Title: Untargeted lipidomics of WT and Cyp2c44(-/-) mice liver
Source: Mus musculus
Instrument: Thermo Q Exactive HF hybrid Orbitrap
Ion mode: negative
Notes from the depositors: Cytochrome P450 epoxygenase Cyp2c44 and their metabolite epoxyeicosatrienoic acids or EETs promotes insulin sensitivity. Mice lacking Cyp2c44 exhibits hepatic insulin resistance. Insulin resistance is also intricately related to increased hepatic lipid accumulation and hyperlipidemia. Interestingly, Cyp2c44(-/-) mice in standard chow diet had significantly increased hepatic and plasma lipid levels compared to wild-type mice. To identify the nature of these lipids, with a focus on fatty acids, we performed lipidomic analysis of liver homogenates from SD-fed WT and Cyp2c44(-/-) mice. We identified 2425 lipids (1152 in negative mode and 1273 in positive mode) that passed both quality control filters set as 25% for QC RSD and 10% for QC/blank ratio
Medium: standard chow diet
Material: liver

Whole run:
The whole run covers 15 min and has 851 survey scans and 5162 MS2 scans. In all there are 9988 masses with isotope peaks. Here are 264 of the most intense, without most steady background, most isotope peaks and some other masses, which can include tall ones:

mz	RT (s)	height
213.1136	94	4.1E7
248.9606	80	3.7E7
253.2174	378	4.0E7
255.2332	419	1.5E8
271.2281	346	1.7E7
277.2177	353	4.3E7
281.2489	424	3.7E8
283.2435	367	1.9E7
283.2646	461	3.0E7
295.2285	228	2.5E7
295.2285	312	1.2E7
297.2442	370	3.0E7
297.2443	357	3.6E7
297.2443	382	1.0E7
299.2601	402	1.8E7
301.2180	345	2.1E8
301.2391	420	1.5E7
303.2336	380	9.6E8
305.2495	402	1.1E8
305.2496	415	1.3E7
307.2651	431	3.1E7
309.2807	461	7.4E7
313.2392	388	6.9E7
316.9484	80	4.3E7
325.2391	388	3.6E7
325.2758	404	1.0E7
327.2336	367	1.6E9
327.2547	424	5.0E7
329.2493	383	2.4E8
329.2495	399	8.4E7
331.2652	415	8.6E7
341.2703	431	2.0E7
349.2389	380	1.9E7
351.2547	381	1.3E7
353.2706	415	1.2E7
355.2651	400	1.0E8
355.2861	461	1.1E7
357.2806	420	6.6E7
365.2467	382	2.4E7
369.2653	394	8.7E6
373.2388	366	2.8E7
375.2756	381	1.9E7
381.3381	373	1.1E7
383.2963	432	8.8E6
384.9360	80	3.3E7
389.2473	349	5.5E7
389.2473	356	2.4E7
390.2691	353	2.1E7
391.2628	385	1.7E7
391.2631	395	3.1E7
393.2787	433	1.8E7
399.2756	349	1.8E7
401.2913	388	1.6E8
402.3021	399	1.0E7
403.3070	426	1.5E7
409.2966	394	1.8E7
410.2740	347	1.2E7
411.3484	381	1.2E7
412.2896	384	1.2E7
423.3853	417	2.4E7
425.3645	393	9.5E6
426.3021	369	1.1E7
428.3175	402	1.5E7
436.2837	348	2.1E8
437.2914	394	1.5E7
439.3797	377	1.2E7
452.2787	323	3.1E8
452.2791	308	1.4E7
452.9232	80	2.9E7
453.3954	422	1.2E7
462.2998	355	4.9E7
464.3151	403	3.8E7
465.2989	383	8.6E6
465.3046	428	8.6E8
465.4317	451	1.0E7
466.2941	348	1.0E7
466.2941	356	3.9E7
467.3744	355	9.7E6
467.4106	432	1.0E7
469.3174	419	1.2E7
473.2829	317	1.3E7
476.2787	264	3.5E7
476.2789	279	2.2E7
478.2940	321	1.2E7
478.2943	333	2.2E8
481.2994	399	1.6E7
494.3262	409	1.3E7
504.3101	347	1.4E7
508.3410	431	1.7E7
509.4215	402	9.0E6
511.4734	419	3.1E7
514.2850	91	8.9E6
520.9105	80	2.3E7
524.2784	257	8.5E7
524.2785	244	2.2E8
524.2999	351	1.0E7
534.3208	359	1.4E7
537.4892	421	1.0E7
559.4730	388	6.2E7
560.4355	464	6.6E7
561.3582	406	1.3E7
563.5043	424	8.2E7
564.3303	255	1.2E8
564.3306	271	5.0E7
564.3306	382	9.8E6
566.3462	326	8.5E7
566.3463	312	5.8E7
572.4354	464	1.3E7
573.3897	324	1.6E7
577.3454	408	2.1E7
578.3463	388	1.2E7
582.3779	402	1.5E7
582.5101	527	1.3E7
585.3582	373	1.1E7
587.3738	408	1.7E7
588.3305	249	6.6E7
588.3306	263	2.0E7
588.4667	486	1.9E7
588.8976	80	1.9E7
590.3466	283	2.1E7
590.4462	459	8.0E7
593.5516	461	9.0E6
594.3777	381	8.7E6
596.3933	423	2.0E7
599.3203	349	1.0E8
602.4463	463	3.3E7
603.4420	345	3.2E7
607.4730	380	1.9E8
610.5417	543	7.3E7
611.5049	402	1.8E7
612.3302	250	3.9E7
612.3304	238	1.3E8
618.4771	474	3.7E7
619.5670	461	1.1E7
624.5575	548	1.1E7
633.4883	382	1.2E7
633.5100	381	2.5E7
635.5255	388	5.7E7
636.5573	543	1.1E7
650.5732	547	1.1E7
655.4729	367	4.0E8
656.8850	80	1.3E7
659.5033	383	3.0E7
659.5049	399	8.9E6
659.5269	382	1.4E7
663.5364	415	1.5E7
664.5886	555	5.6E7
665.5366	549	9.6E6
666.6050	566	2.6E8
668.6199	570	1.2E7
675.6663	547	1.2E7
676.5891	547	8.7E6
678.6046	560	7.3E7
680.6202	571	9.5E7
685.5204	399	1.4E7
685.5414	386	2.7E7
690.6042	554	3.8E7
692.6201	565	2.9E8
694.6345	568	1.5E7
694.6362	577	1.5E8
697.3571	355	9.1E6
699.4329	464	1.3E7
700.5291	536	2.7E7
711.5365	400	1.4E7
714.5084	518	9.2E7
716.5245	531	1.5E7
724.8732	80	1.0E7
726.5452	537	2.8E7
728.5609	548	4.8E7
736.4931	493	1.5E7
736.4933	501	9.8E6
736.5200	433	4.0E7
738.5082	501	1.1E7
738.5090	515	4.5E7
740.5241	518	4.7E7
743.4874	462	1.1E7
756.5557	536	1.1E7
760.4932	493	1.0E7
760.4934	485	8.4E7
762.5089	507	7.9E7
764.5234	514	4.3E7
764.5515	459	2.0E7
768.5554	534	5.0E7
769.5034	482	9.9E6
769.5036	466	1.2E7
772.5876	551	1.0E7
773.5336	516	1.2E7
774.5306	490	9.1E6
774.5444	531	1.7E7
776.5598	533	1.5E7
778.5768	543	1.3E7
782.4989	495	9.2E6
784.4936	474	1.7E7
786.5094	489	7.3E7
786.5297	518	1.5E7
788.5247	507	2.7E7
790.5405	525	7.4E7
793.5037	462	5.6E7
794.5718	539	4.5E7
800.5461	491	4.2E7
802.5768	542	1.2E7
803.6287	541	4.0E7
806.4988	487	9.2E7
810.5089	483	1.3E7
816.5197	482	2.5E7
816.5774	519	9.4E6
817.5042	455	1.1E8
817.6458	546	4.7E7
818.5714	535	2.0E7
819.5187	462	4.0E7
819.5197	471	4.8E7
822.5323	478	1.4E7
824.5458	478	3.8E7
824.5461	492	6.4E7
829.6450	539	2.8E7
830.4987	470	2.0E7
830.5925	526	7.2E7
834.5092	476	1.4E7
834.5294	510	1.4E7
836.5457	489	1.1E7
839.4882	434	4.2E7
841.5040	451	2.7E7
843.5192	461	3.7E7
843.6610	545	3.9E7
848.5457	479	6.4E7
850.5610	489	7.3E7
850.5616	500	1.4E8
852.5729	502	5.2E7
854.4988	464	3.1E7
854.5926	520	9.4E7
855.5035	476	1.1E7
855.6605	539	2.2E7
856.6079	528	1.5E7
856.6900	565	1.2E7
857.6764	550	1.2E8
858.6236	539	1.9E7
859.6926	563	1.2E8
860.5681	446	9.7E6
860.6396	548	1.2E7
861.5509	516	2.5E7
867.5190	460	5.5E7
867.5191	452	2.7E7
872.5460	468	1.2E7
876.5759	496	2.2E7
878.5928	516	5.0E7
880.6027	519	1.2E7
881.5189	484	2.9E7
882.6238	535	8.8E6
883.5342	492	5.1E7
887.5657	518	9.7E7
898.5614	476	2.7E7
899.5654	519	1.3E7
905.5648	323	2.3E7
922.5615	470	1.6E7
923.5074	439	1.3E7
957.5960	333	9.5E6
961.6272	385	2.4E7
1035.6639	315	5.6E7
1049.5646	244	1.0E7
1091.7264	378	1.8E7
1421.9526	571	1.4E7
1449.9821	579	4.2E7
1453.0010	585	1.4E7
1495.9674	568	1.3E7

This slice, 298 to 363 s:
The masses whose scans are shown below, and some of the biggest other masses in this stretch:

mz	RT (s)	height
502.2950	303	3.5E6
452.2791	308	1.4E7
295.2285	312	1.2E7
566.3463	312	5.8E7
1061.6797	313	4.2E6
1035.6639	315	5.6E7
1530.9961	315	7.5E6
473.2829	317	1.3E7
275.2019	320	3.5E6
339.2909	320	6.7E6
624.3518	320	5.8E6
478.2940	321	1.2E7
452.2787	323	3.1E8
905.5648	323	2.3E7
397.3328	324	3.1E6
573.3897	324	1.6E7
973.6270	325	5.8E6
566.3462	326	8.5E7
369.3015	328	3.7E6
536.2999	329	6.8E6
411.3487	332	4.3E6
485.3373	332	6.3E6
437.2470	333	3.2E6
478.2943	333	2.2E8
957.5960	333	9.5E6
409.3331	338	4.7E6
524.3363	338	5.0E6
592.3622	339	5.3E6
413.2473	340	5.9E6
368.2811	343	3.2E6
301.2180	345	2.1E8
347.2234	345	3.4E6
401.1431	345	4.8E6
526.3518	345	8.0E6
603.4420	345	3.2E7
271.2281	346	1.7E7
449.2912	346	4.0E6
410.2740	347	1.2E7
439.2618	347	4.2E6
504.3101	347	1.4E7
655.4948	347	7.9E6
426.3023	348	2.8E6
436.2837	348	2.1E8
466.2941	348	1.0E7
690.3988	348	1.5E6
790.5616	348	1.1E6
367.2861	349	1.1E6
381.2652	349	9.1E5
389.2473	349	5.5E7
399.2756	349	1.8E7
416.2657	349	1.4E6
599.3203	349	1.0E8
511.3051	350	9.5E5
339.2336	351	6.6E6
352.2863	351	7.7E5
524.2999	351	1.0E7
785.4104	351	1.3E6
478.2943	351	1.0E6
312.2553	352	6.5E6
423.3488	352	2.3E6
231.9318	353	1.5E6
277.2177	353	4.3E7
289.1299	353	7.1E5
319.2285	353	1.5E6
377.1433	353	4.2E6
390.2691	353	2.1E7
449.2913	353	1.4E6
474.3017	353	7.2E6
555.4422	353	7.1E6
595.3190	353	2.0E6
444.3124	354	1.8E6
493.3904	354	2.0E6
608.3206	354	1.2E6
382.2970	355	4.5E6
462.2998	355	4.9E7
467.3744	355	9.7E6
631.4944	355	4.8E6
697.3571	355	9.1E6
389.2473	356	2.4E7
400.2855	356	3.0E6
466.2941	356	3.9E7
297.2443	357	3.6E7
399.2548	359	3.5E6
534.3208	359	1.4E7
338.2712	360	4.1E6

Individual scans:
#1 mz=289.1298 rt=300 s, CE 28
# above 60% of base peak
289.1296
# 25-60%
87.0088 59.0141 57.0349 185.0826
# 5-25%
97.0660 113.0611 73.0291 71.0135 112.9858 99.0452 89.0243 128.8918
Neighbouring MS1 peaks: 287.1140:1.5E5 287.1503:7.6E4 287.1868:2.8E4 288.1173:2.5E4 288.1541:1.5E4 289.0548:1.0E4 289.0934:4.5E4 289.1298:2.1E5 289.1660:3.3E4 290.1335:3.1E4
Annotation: Tentative composition C13H21O7-.
Fragment ions:
- 57.0349 C3H5O-
- 59.0141 C2H3O2-
- 71.0135 C3H3O2-
- 73.0291 C3H5O2-
- 87.0088 C3H3O3-
- 89.0243 C3H5O3-
- 97.0660 C6H9O-
- 99.0452 C5H7O2-
- 113.0611 C6H9O2-
- 185.0826 C9H13O4-
- 289.1296 precursor

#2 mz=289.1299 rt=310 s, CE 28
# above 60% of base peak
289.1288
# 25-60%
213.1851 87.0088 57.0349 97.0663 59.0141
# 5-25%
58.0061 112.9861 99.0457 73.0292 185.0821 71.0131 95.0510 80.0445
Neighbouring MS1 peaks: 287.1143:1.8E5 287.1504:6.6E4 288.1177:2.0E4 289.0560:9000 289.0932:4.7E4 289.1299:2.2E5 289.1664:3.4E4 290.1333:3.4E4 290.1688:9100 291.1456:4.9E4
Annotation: Tentative composition C13H21O7-.
Fragment ions:
- 57.0349 C3H5O-
- 59.0141 C2H3O2-
- 71.0131 C3H3O2-
- 73.0292 C3H5O2-
- 87.0088 C3H3O3-
- 95.0510 C6H7O-
- 97.0663 C6H9O-
- 99.0457 C5H7O2-
- 185.0821 C9H13O4-
- 289.1288 precursor

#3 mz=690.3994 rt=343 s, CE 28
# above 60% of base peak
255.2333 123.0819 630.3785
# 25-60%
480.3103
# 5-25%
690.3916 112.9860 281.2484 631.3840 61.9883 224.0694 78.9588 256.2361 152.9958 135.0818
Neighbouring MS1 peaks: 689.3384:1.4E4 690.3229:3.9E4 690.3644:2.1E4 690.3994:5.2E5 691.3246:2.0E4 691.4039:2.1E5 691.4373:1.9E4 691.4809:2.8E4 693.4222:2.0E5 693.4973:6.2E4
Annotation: Tentative composition C34H61NO11P-.
Fragment ions:
- 78.9588 O3P-
- 123.0819 C8H11O-
- 135.0818 C9H11O-
- 152.9958 C3H6O5P-
- 224.0694 C7H15NO5P-
- 255.2333 C16H31O2-
- 281.2484 C18H33O2-
- 480.3103 C23H47NO7P-
- 630.3785 C32H57NO9P- loss of C2H4O2
- 690.3916 precursor

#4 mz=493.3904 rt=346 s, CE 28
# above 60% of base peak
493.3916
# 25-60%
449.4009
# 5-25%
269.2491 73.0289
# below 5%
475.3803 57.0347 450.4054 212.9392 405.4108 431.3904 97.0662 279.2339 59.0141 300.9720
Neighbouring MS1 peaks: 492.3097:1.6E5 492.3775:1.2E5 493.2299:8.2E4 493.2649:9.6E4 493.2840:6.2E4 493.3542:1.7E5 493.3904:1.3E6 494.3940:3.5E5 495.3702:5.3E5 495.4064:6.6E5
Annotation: Ion C30H53O5-, likely [M-H]- of C30H54O5; structure open.
Fragment ions:
- 57.0347 C3H5O-
- 59.0141 C2H3O2-
- 73.0289 C3H5O2-
- 97.0662 C6H9O-
- 269.2491 C17H33O2-
- 279.2339 C18H31O2-
- 405.4108 C28H53O- loss of C2O4
- 431.3904 C29H51O2- loss of CH2O3
- 449.4009 C29H53O3- loss of CO2
- 475.3803 C30H51O4- loss of H2O
- 493.3916 precursor

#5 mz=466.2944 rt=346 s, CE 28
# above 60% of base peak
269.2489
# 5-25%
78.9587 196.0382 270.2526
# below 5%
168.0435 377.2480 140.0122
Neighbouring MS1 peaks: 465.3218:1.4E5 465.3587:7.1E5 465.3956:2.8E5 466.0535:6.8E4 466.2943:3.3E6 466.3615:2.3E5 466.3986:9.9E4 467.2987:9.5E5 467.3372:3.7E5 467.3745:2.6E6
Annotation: LPE 17:0, C22H46NO7P, [M-H]-; lysophosphatidylethanolamine by its class-specific fragments.
Fragment ions:
- 78.9587 O3P-
- 196.0382 C5H11NO5P-
- 269.2489 C17H33O2-

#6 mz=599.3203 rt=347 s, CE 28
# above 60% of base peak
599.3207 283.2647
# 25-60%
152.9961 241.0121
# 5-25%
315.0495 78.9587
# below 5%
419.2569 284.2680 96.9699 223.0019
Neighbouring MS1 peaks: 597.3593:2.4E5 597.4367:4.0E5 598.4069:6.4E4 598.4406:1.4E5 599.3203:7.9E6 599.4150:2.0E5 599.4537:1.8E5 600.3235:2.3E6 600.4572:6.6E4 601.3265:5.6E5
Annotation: lysophosphatidylinositol; LPI 18:0; C27H53O12P; [M-H]-.
Fragment ions:
- 78.9587 O3P-
- 96.9699 H2O4P-
- 152.9961 C3H6O5P-
- 241.0121 C6H10O8P-
- 283.2647 C18H35O2-
- 315.0495 C9H16O10P-
- 419.2569 C21H40O6P-
- 599.3207 precursor

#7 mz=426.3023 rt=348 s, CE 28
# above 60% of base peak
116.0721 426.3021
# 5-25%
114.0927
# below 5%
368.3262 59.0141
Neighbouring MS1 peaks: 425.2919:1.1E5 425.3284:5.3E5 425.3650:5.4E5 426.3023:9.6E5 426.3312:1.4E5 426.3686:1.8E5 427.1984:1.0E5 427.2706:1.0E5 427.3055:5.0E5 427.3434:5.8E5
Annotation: [M-H]- of FA 22:6 amide of valine, C27H41NO3.
Fragment ions:
- 114.0927 C6H12NO-
- 116.0721 C5H10NO2-
- 426.3021 precursor

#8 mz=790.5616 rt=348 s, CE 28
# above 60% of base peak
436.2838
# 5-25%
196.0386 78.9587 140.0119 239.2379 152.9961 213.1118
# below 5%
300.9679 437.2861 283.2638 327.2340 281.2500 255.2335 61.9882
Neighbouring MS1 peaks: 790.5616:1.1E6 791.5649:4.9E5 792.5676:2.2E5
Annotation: Ion C42H81NO10P-, likely [M+HCOO]- of C41H80NO8P; structure open. Class: Glycerophospholipids.
Fragment ions:
- 78.9587 O3P-
- 140.0119 C2H7NO4P-
- 152.9961 C3H6O5P-
- 196.0386 C5H11NO5P-
- 239.2379 C16H31O-
- 283.2638 C18H35O2-
- 436.2838 C21H43NO6P-

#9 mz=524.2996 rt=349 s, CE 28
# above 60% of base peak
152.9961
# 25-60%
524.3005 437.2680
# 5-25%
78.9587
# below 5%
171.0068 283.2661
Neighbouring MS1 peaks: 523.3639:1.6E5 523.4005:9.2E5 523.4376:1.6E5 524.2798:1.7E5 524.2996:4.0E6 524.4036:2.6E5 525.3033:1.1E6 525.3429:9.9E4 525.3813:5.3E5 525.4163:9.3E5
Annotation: [M-H]- of LPS 18:0, C24H48NO9P; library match, given at the level the spectrum supports. Compound class: lysophosphatidylserine.
Fragment ions:
- 78.9587 O3P-
- 152.9961 C3H6O5P-
- 171.0068 C3H8O6P-
- 437.2680 C21H42O7P- loss of C3H5NO2
- 524.3005 precursor

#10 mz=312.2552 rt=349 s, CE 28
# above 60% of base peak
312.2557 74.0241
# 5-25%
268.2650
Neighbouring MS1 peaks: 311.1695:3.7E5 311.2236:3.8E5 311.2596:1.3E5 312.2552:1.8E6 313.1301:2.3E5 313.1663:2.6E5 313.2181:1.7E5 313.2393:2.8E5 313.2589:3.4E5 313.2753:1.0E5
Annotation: N-palmitoylglycine, CCCCCCCCCCCCCCCC(=O)NCC(=O)O or a close isomer (C18H35NO3, [M-H]-). Class: Carboxylic acids and derivatives.
Fragment ions:
- 74.0241 C2H4NO2-
- 268.2650 C17H34NO- loss of CO2
- 312.2557 precursor

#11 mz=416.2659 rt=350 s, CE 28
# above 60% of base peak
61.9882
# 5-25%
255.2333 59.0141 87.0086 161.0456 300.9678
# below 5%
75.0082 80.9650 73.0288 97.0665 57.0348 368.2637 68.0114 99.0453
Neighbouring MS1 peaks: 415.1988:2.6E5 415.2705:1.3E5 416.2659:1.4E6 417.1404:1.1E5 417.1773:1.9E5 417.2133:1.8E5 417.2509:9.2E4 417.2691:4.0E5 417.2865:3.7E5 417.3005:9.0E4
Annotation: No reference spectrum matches. Ranked ion formulas (unconfirmed): C21H38NO7- 0.89. Under C21H38NO7-: assigned ions: 255.2333 C16H31O2-, 161.0456 C6H9O5-, 87.0086 C3H3O3-, 75.0082 C2H3O3-, 59.0141 C2H3O2-.

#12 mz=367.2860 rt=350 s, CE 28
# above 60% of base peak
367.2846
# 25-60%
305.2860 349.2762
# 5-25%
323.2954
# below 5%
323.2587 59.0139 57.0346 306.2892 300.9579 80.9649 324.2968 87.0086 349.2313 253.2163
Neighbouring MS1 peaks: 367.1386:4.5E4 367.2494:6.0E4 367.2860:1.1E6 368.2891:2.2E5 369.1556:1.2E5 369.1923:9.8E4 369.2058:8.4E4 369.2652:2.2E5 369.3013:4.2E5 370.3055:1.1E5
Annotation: Ion C22H39O4-, likely [M-H]- of C22H40O4; structure open. Class: Fatty Acyls.
Fragment ions:
- 57.0346 C3H5O-
- 59.0139 C2H3O2-
- 87.0086 C3H3O3-
- 305.2860 C21H37O- loss of CH2O3
- 323.2587 C20H35O3- loss of C2H4O
- 323.2954 C21H39O2- loss of CO2
- 349.2762 C22H37O3- loss of H2O
- 367.2846 precursor

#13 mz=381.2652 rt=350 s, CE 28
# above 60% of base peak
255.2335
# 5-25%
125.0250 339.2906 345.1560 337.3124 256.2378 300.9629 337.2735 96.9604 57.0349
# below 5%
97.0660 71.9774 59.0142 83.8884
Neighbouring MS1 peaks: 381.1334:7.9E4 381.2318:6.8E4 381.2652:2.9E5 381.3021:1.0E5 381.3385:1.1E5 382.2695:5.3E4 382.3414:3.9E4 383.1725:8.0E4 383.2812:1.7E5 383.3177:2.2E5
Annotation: Ion formula C22H37O5-; adduct and structure open.
Fragment ions:
- 57.0349 C3H5O-
- 59.0142 C2H3O2-
- 97.0660 C6H9O-
- 125.0250 C6H5O3-
- 255.2335 C16H31O2-

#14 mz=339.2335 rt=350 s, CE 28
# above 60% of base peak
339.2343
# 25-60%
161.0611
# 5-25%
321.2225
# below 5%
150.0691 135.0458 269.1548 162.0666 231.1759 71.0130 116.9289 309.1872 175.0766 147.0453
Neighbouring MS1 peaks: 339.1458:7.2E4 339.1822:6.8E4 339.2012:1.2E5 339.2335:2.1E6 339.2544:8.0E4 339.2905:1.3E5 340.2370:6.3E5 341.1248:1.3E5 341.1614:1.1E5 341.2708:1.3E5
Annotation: Ion C23H31O2-, likely [M-H]- of C23H32O2; structure open.
Fragment ions:
- 135.0458 C8H7O2-
- 161.0611 C10H9O2-
- 269.1548 C18H21O2- loss of C5H10
- 321.2225 C23H29O- loss of H2O
- 339.2343 precursor

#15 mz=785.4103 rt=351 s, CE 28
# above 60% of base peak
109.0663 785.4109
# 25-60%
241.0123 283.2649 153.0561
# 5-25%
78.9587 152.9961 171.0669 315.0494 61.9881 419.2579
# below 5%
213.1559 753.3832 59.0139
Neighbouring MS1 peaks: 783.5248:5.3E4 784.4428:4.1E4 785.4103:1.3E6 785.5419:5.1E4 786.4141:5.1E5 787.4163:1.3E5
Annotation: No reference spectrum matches. No formula scored well. By mass alone: 153.0561 C8H9O3-, 109.0663 C7H9O-.

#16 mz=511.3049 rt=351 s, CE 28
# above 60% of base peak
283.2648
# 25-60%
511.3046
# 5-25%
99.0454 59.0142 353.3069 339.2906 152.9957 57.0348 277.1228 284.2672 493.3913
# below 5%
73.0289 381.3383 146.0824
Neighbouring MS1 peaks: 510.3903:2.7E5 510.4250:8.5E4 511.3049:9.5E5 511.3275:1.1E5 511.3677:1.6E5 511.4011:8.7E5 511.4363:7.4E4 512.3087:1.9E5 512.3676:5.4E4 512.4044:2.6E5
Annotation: Ion C24H48O9P-, likely [M-H]- of C24H49O9P; structure open. Class: Glycerophospholipids.
Fragment ions:
- 57.0348 C3H5O-
- 59.0142 C2H3O2-
- 73.0289 C3H5O2-
- 99.0454 C5H7O2-
- 152.9957 C3H6O5P-
- 283.2648 C18H35O2-
- 339.2906 C21H39O3-
- 353.3069 C22H41O3-
- 511.3046 precursor

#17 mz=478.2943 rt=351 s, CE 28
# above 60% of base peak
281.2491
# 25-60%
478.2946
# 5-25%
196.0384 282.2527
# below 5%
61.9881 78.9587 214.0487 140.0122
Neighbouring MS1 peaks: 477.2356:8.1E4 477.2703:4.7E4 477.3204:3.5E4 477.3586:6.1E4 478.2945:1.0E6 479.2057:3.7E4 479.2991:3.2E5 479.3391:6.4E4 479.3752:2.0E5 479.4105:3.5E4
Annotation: [M-H]- of LPE 18:1, C23H46NO7P (rule-based lipid annotation). The chain is known only by its carbons and double bonds.
Fragment ions:
- 196.0384 C5H11NO5P-
- 281.2491 C18H33O2-
- 478.2946 precursor

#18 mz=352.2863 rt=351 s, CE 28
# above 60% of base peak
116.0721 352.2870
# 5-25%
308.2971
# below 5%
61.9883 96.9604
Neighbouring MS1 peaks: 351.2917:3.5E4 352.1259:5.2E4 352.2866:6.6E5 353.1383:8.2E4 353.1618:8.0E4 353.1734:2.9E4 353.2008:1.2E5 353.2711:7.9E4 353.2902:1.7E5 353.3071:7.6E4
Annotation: Ion C21H38NO3-, likely [M-H]- of C21H39NO3; structure open. Class: Carboxylic acids and derivatives.
Fragment ions:
- 116.0721 C5H10NO2-
- 308.2971 C20H38NO- loss of CO2
- 352.2870 precursor

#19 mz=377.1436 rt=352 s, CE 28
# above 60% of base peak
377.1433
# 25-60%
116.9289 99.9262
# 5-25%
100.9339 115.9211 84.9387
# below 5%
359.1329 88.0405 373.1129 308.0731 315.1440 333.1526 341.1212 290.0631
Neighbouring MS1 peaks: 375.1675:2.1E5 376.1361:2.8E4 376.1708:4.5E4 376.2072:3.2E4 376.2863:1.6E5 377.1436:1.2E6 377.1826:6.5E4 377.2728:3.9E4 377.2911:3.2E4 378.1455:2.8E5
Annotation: Reads as iron adduct ion (FeC16H32NO3Cl-).

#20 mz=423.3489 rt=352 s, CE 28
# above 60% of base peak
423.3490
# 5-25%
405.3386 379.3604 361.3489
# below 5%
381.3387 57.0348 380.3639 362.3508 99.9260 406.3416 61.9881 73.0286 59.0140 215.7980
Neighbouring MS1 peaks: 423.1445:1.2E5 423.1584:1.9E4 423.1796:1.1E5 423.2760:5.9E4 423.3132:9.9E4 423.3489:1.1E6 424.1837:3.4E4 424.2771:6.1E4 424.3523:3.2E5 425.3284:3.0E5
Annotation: Ion C26H47O4-, likely [M-H]- of C26H48O4; structure open.
Fragment ions:
- 57.0348 C3H5O-
- 59.0140 C2H3O2-
- 73.0286 C3H5O2-
- 361.3489 C25H45O- loss of CH2O3
- 379.3604 C25H47O2- loss of CO2
- 381.3387 C24H45O3- loss of C2H2O
- 405.3386 C26H45O3- loss of H2O
- 423.3490 precursor

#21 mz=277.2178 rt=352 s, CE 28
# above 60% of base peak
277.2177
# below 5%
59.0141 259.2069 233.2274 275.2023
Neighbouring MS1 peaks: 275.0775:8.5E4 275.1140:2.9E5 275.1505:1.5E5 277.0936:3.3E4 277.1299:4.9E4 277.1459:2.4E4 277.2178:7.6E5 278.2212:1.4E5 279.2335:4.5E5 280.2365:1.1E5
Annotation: Ion C18H29O2-, likely [M-H]- of C18H30O2; structure open. Class: Fatty Acyls.
Fragment ions:
- 59.0141 C2H3O2-
- 233.2274 C17H29- loss of CO2
- 259.2069 C18H27O- loss of H2O
- 277.2177 precursor

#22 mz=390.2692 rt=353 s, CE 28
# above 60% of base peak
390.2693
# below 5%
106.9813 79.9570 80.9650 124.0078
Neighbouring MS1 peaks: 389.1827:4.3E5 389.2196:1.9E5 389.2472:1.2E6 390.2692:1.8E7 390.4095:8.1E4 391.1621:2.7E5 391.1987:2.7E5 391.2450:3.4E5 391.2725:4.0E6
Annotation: Tentatively Tau-C18:0, CCCCCCCCCCCCCCCCCC(=O)NCCS(=O)(=O)O or a related isomer (C20H41NO4S, [M-H]-). Class: Fatty Acyls.
Fragment ions:
- 80.9650 HO3S-
- 106.9813 C2H3O3S-
- 124.0078 C2H6NO3S-
- 390.2693 precursor

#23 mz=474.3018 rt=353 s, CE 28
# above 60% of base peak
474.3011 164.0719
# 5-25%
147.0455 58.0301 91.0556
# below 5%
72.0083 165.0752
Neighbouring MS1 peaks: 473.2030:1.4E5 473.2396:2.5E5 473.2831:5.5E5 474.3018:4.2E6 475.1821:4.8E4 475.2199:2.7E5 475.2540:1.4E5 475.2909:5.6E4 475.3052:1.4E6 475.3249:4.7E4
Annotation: Likely the lipid FA 22:6 amide of phenylalanine (C31H41NO3, [M-H]-).
Fragment ions:
- 58.0301 C2H4NO-
- 91.0556 C7H7-
- 147.0455 C9H7O2-
- 164.0719 C9H10NO2-
- 474.3011 precursor

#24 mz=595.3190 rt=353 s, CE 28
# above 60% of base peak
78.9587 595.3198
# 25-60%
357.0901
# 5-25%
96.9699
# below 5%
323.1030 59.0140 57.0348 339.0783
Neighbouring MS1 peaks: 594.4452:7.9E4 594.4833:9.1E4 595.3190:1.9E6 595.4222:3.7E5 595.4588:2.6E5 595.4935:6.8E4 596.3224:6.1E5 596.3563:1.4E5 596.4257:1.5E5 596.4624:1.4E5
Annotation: Tentatively hexadecanoyl-4'-phosphopantetheine, CCCCCCCCCCCCCCCC(=O)SCCNC(=O)CCNC(=O)C(O)C(C)(C)COP(=O)(O)O or a related isomer (C27H53N2O8PS, [M-H]-).
Fragment ions:
- 78.9587 O3P-
- 96.9699 H2O4P-
- 357.0901 C11H22N2O7PS-
- 595.3198 precursor

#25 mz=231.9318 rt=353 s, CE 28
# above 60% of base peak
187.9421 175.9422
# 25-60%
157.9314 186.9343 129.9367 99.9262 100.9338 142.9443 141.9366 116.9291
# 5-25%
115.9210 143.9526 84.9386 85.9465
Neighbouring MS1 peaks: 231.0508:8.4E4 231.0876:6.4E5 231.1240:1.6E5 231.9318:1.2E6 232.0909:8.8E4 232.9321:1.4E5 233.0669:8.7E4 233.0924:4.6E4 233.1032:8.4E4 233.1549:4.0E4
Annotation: Likely inorganic or metal-containing ion.

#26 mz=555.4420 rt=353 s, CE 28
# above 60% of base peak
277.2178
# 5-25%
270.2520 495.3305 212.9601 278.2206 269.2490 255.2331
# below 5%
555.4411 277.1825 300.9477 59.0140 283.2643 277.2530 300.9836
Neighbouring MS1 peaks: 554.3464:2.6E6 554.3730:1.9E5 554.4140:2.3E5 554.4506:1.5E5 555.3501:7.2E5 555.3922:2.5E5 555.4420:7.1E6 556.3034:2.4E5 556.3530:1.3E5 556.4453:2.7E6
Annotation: Appears at about the same time as scan 21, and together they fit one molecule, C18H30O2, as [M-H]- there and [2M-H]- here. So this ion is probably C36H59O4-.
Fragment ions:
- 255.2331 C16H31O2-
- 269.2490 C17H33O2-
- 277.2178 C18H29O2-
- 555.4411 precursor

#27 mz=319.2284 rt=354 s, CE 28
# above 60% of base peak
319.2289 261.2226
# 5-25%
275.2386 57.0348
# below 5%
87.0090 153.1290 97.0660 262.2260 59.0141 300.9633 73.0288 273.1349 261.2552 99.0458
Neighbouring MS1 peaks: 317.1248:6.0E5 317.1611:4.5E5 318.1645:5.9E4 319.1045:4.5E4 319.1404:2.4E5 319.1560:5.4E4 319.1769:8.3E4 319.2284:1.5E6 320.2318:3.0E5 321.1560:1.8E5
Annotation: Tentatively the lipid FA 20:4;O (C20H32O3, [M-H]-).
Fragment ions:
- 57.0348 C3H5O-
- 87.0090 C3H3O3-
- 97.0660 C6H9O-
- 153.1290 C10H17O-
- 261.2226 C18H29O- loss of C2H2O2
- 275.2386 C19H31O- loss of CO2
- 319.2289 precursor

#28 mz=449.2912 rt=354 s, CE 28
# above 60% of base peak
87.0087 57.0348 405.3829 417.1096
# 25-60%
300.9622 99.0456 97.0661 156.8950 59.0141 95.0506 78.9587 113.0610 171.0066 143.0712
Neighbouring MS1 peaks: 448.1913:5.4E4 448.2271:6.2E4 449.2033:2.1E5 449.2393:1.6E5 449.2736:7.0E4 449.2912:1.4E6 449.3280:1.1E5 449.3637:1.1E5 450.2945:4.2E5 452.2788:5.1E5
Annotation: Tentative composition C26H41O6-.
Fragment ions:
- 57.0348 C3H5O-
- 59.0141 C2H3O2-
- 87.0087 C3H3O3-
- 95.0506 C6H7O-
- 97.0661 C6H9O-
- 99.0456 C5H7O2-
- 113.0610 C6H9O2-
- 143.0712 C7H11O3-

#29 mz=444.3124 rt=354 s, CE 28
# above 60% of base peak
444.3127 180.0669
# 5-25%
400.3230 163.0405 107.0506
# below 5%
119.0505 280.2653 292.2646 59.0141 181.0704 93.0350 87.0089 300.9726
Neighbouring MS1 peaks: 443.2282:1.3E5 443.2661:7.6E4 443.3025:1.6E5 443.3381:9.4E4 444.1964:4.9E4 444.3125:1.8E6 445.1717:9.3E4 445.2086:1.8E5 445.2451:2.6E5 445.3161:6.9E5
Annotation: Tentatively the lipid FA 18:1 amide of tyrosine (C27H43NO4, [M-H]-).
Fragment ions:
- 107.0506 C7H7O-
- 119.0505 C8H7O-
- 163.0405 C9H7O3-
- 180.0669 C9H10NO3-
- 280.2653 C18H34NO-
- 292.2646 C19H34NO-
- 400.3230 C26H42NO2- loss of CO2
- 444.3127 precursor

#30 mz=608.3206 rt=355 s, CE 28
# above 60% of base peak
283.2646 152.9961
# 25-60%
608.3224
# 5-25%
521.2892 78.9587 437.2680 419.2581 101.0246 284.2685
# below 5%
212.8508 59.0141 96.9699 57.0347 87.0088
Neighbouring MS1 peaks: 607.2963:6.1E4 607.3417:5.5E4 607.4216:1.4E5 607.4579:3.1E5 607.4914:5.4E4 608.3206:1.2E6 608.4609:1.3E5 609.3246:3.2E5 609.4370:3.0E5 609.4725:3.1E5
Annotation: Tentative composition C28H51NO11P-. This ion alone may not settle the call.
Fragment ions:
- 78.9587 O3P-
- 101.0246 C4H5O3-
- 152.9961 C3H6O5P-
- 283.2646 C18H35O2-
- 419.2581 C21H40O6P-
- 437.2680 C21H42O7P-
- 521.2892 C25H46O9P- loss of C3H5NO2
- 608.3224 precursor

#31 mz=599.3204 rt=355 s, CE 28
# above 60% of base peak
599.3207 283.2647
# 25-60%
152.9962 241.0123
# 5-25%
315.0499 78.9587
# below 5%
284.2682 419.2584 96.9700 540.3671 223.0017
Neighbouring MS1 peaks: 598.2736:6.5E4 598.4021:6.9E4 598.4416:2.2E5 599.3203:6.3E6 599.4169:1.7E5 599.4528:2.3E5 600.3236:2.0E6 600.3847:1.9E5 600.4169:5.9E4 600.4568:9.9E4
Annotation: Fragments are those of a lysophosphatidylinositol. Mass fits LPI 18:0, C27H53O12P, as [M-H]-.
Fragment ions:
- 78.9587 O3P-
- 152.9962 C3H6O5P-
- 241.0123 C6H10O8P-
- 283.2647 C18H35O2-
- 315.0499 C9H16O10P-
- 419.2584 C21H40O6P-
- 599.3207 precursor

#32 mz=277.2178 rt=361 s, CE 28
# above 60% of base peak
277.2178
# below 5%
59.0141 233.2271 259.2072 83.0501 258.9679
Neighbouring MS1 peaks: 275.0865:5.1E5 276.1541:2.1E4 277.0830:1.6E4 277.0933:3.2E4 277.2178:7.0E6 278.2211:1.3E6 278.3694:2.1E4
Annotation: Ion C18H29O2-, likely [M-H]- of C18H30O2; structure open. Class: Fatty Acyls.
Fragment ions:
- 59.0141 C2H3O2-
- 83.0501 C5H7O-
- 233.2271 C17H29- loss of CO2
- 259.2072 C18H27O- loss of H2O
- 277.2178 precursor

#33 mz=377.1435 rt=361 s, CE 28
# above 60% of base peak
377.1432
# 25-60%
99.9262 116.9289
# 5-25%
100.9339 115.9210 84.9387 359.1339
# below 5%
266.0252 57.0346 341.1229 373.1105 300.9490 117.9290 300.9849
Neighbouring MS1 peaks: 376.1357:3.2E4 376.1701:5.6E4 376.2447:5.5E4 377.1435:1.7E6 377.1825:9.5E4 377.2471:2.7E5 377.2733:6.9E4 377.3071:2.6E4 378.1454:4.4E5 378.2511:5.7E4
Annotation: Reads as iron adduct ion (FeC16H32NO3Cl-).

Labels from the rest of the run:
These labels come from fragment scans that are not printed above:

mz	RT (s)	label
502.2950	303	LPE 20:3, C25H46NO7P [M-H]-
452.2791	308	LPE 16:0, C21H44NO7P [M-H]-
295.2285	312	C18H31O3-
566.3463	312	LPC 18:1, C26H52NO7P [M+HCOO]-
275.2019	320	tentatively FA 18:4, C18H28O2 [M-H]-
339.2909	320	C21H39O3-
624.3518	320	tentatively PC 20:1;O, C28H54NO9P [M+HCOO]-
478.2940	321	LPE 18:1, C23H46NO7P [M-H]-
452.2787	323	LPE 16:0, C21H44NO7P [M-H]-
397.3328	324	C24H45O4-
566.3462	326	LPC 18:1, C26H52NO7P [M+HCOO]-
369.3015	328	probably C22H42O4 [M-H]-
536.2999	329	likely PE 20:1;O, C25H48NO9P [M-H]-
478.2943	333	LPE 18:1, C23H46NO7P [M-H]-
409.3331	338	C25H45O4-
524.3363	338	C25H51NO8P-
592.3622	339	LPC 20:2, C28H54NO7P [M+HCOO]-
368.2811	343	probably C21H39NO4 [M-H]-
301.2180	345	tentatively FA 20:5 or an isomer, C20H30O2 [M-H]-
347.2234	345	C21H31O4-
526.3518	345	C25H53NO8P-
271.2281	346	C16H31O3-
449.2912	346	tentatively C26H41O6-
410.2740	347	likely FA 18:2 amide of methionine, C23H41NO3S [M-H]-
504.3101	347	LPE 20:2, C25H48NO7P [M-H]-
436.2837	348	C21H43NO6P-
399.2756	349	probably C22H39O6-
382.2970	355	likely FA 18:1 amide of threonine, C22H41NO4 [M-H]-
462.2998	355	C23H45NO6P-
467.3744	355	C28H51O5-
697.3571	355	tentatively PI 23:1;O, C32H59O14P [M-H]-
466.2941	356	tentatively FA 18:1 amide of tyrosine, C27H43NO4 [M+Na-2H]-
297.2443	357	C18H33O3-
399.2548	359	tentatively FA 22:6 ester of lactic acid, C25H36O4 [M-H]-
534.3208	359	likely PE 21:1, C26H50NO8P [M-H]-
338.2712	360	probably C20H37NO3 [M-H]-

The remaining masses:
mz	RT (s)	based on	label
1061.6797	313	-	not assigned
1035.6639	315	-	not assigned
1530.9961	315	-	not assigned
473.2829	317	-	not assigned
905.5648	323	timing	probably [2M-H]- of the molecule that gives 452.2787 (LPE 16:0)
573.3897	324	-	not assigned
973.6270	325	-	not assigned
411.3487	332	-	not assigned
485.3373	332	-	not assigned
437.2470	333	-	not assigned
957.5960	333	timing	probably [2M-H]- of the molecule that gives 478.2943 (LPE 18:1)
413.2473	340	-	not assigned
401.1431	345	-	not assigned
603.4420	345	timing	probably [2M-H]- of the molecule that gives 301.2180 (tentatively FA 20:5 or an isomer)
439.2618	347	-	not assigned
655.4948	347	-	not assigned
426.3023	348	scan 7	FA 22:6 amide of valine, C27H41NO3 [M-H]-
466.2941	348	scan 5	LPE 17:0, C22H46NO7P [M-H]-
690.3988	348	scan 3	tentatively C34H61NO11P-
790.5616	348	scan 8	probably C41H80NO8P [M+HCOO]-
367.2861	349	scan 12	probably C22H40O4 [M-H]-
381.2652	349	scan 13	C22H37O5-
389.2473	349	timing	probably [M+Cl]- of the molecule that gives 399.2756 (C21H38O4)
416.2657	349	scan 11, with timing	probably [M+NO3]- of the molecule that gives 399.2756 (C21H38O4)
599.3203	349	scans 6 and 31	LPI 18:0, C27H53O12P [M-H]-
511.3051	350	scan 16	probably C24H49O9P [M-H]-
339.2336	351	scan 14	probably C23H32O2 [M-H]-
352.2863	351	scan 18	probably C21H39NO3 [M-H]-
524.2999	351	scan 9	putatively LPS 18:0, C24H48NO9P [M-H]-
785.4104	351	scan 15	not assigned
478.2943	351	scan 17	LPE 18:1, C23H46NO7P [M-H]-
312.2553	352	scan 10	N-palmitoylglycine or an isomer, C18H35NO3 [M-H]-
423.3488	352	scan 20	probably C26H48O4 [M-H]-
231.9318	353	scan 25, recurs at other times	probably an inorganic or metal-containing ion (perhaps background, or a peak's tail)
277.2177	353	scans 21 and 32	probably C18H30O2 [M-H]-
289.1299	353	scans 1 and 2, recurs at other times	tentatively C13H21O7- (perhaps background, or a peak's tail)
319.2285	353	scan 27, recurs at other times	tentatively FA 20:4;O, C20H32O3 [M-H]- (perhaps background, or a peak's tail)
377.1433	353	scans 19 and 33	probably an iron adduct ion
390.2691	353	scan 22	tentatively Tau-C18:0 or an isomer, C20H41NO4S [M-H]-
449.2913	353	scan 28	tentatively C26H41O6-
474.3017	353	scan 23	likely FA 22:6 amide of phenylalanine, C31H41NO3 [M-H]-
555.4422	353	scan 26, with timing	probably [2M-H]- of the molecule that gives 277.2177 (C18H30O2)
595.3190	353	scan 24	tentatively hexadecanoyl-4'-phosphopantetheine or an isomer, C27H53N2O8PS [M-H]-
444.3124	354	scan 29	tentatively FA 18:1 amide of tyrosine, C27H43NO4 [M-H]-
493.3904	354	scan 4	probably C30H54O5 [M-H]-
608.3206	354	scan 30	tentatively C28H51NO11P-
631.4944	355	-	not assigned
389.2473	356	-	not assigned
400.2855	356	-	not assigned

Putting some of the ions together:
- At 323 s, 2 masses probably come from one molecule, LPE 16:0 (C21H44NO7P): 452.2787 [M-H]- and 905.5648 [2M-H]-.
- At 333 s, 2 masses probably come from one molecule, LPE 18:1 (C23H46NO7P): 478.2943 [M-H]- and 957.5960 [2M-H]-.
- At 345 s, 2 masses probably come from one molecule, tentatively FA 20:5 or an isomer (C20H30O2): 301.2180 [M-H]- and 603.4420 [2M-H]-.
- At 349 s, 3 masses probably come from one molecule, C21H38O4: 399.2756 [M+HCOO]-, 389.2473 [M+Cl]- and 416.2657 [M+NO3]-.
- At 353 s, 2 masses probably come from one molecule, C18H30O2: 277.2177 [M-H]- and 555.4422 [2M-H]-.